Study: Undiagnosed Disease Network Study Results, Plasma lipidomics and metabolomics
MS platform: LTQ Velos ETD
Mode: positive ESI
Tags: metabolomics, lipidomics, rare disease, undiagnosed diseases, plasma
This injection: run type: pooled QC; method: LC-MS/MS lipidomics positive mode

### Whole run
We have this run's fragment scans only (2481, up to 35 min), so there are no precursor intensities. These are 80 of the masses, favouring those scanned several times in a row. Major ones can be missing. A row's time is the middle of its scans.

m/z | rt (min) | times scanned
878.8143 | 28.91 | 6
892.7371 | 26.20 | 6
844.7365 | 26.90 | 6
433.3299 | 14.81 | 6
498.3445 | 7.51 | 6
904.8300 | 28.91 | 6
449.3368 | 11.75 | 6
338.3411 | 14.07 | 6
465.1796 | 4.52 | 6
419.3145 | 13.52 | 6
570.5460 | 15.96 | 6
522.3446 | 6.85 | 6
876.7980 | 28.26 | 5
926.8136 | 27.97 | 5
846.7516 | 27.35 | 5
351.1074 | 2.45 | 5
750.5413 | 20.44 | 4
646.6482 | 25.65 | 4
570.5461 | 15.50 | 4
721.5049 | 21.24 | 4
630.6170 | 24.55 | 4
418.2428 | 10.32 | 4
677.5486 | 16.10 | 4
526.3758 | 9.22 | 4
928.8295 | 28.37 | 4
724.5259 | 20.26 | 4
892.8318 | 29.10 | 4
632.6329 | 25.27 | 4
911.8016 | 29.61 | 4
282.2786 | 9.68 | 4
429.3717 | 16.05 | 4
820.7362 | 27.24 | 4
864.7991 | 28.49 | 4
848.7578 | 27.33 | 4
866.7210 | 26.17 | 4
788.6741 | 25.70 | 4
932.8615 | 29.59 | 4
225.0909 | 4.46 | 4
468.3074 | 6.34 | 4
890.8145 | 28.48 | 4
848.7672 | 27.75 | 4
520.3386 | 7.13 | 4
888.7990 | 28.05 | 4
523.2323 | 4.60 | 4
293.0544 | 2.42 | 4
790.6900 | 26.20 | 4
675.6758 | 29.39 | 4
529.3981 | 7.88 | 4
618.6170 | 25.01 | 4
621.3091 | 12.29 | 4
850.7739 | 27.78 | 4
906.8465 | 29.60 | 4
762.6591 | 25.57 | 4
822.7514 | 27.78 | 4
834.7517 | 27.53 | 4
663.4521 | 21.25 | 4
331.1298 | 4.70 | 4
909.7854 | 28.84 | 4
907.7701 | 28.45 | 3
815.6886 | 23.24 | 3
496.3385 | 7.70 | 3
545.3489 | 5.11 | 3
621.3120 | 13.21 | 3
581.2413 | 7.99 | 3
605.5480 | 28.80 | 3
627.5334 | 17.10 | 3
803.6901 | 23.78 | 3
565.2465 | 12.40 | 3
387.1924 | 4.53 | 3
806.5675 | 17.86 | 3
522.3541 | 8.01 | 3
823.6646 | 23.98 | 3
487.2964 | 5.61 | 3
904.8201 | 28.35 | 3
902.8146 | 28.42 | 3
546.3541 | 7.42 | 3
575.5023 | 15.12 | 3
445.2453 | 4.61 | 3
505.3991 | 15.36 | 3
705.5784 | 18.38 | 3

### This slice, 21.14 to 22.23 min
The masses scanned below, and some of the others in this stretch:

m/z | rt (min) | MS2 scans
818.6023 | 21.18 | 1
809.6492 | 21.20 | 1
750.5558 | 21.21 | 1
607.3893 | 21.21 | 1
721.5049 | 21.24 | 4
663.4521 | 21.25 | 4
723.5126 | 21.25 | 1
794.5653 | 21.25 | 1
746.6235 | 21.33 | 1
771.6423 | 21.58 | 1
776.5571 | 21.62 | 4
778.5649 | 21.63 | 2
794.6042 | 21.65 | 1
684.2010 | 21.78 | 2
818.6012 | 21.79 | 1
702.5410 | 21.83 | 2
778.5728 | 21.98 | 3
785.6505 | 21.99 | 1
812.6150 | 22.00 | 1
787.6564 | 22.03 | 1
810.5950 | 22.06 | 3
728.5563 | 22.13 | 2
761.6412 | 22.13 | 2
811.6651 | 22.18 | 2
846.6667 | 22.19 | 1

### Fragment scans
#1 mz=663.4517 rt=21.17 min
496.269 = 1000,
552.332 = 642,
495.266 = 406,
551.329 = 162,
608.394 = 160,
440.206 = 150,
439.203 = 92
Likely Tris(2,4-di-tert-butylphenyl)phosphate, CC(C)(C)c1ccc(OP(=O)(Oc2ccc(C(C)(C)C)cc2C(C)(C)C)Oc2ccc(C(C)(C)C)cc2C(C)(C)C)c(C(C)(C)C)c1 (C42H63O4P, [M+H]+).

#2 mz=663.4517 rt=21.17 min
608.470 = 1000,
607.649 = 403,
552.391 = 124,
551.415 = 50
Composition C42H64O4P+; not identified further. A better scan would help confirm this. Much of the strong signal is not assigned to this ion.

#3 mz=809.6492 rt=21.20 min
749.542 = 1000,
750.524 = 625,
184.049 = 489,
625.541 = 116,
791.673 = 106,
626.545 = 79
Tentative composition C47H90N2O6P+. A better scan would help confirm this. Much of the strong signal is not assigned to this ion.

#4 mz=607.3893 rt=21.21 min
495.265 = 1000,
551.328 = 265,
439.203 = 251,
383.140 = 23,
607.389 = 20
Ion C38H56O4P+, likely [M+H]+ of C38H55O4P; structure open. Confidence 0.88. Likely class: Organic phosphoric acids and derivatives.
Assigned peaks: 439.203 = C26H32O4P+; 495.265 = C30H40O4P+; 551.328 = C34H48O4P+ (C4H8 lost); 607.389 = precursor
Chance of each structure for C38H55O4P [M+H]+: 0.16 CC(C)(C)c1ccc(OP(=O)(Oc2ccc(C(C)(C)C)cc2C(C)(C)C)Oc2ccc(C(C)(C)C)cc2C(C)(C)C)cc1 (in silico); 0.04 (2-tert-butylphenyl) bis(2,4-ditert-butylphenyl) phosphate, CC(C)(C)c1ccc(OP(=O)(Oc2ccccc2C(C)(C)C)Oc2ccc(C(C)(C)C)cc2C(C)(C)C)c(C(C)(C)C)c1; 0.80 not listed

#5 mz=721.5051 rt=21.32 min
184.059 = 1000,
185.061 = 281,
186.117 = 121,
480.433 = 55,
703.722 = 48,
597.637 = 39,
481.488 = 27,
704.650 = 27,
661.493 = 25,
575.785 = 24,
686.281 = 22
Tentative composition C38H73O12+. A better scan would help confirm this.

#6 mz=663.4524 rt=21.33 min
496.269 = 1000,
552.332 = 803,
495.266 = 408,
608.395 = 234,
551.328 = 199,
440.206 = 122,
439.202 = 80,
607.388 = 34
Likely Tris(2,4-di-tert-butylphenyl)phosphate, CC(C)(C)c1ccc(OP(=O)(Oc2ccc(C(C)(C)C)cc2C(C)(C)C)Oc2ccc(C(C)(C)C)cc2C(C)(C)C)c(C(C)(C)C)c1 (C42H63O4P, [M+H]+).

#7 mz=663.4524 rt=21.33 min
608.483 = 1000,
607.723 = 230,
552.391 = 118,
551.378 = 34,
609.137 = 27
Composition C42H64O4P+; not identified further. A better scan would help confirm this.

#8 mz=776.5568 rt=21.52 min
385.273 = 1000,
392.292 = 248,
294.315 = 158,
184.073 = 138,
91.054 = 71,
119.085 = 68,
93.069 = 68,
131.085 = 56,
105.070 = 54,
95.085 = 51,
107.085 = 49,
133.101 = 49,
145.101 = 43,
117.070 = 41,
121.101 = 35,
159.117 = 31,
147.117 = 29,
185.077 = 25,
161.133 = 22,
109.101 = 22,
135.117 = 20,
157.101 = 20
Composition C45H79NO7P+; not identified further. Confidence 1.00. Likely class: Glycerophospholipids.
Assigned peaks: 91.054 = C7H7+; 93.069 = C7H9+; 95.085 = C7H11+; 105.070 = C8H9+; 107.085 = C8H11+; 117.070 = C9H9+; 119.085 = C9H11+; 131.085 = C10H11+; 133.101 = C10H13+; 145.101 = C11H13+; 184.073 = C5H15NO4P+; 294.315 = C20H40N+; 385.273 = C25H37O3+; 392.292 = C20H43NO4P+

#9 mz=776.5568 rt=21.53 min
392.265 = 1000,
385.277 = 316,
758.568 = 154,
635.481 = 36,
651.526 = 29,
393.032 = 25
Ion C45H79NO7P+, likely [M+H]+ of C45H78NO7P; structure open.

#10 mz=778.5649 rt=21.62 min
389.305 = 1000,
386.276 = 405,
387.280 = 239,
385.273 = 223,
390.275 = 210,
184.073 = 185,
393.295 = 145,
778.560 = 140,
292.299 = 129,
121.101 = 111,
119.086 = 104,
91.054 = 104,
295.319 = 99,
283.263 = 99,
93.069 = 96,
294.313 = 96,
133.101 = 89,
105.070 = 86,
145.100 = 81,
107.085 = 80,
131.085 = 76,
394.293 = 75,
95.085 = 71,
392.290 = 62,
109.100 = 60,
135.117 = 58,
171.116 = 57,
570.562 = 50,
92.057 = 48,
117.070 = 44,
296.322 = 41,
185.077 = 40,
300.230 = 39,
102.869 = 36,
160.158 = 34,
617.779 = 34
Tentative composition C45H79NO7P+. The selected precursor is its M+2 isotope peak. Confidence 0.61.

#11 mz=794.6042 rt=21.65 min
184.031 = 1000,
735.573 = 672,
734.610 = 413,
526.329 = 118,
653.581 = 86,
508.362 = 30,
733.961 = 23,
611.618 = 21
Ion C46H85NO7P+, likely [M+H]+ of C46H84NO7P; structure open. A better scan would help confirm this. Confidence 0.74.
Assigned peaks: 526.329 = C28H49NO6P+

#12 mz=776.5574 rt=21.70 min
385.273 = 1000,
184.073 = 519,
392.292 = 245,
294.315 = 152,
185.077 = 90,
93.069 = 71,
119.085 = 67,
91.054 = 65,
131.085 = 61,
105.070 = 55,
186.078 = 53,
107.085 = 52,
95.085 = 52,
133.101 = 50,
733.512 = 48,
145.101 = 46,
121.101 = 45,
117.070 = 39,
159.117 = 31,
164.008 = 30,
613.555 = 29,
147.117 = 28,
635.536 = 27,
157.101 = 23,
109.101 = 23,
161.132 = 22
Composition C45H79NO7P+; not identified further. Confidence 1.00. Likely class: Glycerophospholipids.
Assigned peaks: 91.054 = C7H7+; 93.069 = C7H9+; 95.085 = C7H11+; 105.070 = C8H9+; 107.085 = C8H11+; 119.085 = C9H11+; 121.101 = C9H13+; 131.085 = C10H11+; 133.101 = C10H13+; 145.101 = C11H13+; 184.073 = C5H15NO4P+; 294.315 = C20H40N+; 385.273 = C25H37O3+; 392.292 = C20H43NO4P+

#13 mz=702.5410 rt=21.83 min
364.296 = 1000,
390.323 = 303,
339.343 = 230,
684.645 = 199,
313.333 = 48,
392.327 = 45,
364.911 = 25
Tentative composition C39H77NO7P+. A better scan would help confirm this. Confidence 0.85.
Assigned peaks: 364.296 = C19H43NO3P+

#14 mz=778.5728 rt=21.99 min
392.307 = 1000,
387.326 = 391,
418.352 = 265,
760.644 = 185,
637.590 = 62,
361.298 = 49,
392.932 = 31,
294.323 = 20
Composition C45H81NO7P+; not identified further. Confidence 0.98. Likely class: Glycerophospholipids. A better scan would help confirm this.
Assigned peaks: 387.326 = C26H43O2+; 637.590 = C44H77O2+

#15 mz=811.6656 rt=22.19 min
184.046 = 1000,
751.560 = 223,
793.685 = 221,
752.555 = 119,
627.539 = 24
Tentative composition C47H92N2O6P+. A better scan would help confirm this. Much of the strong signal is not assigned to this ion.

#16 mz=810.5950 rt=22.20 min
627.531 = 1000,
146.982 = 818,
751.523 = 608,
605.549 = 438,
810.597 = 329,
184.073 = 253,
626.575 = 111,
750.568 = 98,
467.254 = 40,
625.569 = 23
Tentative composition C44H86NNaO8P+. A better scan would help confirm this. Confidence 0.70.
Assigned peaks: 146.982 = C2H5NaO4P+; 467.254 = C23H41NaO6P+; 627.531 = C39H72NaO4+; 751.523 = C41H77NaO8P+ (C3H9N lost); 810.597 = precursor

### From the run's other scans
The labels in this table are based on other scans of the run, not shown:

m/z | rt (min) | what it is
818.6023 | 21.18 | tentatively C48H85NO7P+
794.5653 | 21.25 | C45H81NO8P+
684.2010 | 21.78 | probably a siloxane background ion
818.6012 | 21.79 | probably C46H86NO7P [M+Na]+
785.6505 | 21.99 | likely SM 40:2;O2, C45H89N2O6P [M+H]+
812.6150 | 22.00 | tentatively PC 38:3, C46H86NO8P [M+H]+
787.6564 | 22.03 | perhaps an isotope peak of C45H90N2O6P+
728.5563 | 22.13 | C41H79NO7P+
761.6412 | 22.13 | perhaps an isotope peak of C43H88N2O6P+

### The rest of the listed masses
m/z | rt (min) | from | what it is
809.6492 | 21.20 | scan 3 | tentatively C47H90N2O6P+ (the spectrum may be mixed)
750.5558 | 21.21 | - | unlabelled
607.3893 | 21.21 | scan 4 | probably C38H55O4P [M+H]+
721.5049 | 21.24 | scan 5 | tentatively C38H73O12+
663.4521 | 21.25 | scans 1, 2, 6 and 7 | likely Tris(2,4-di-tert-butylphenyl)phosphate, C42H63O4P [M+H]+, usually a lab contaminant
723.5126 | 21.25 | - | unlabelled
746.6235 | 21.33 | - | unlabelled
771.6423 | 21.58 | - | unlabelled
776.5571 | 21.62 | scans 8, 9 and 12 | probably C45H78NO7P [M+H]+
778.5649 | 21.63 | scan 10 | perhaps an isotope peak of C45H79NO7P+
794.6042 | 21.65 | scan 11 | probably C46H84NO7P [M+H]+
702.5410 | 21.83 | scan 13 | tentatively C39H77NO7P+
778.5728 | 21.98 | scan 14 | probably C45H81NO7P+
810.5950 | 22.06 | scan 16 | tentatively C44H86NNaO8P+
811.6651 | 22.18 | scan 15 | tentatively C47H92N2O6P+ (the spectrum may be mixed)
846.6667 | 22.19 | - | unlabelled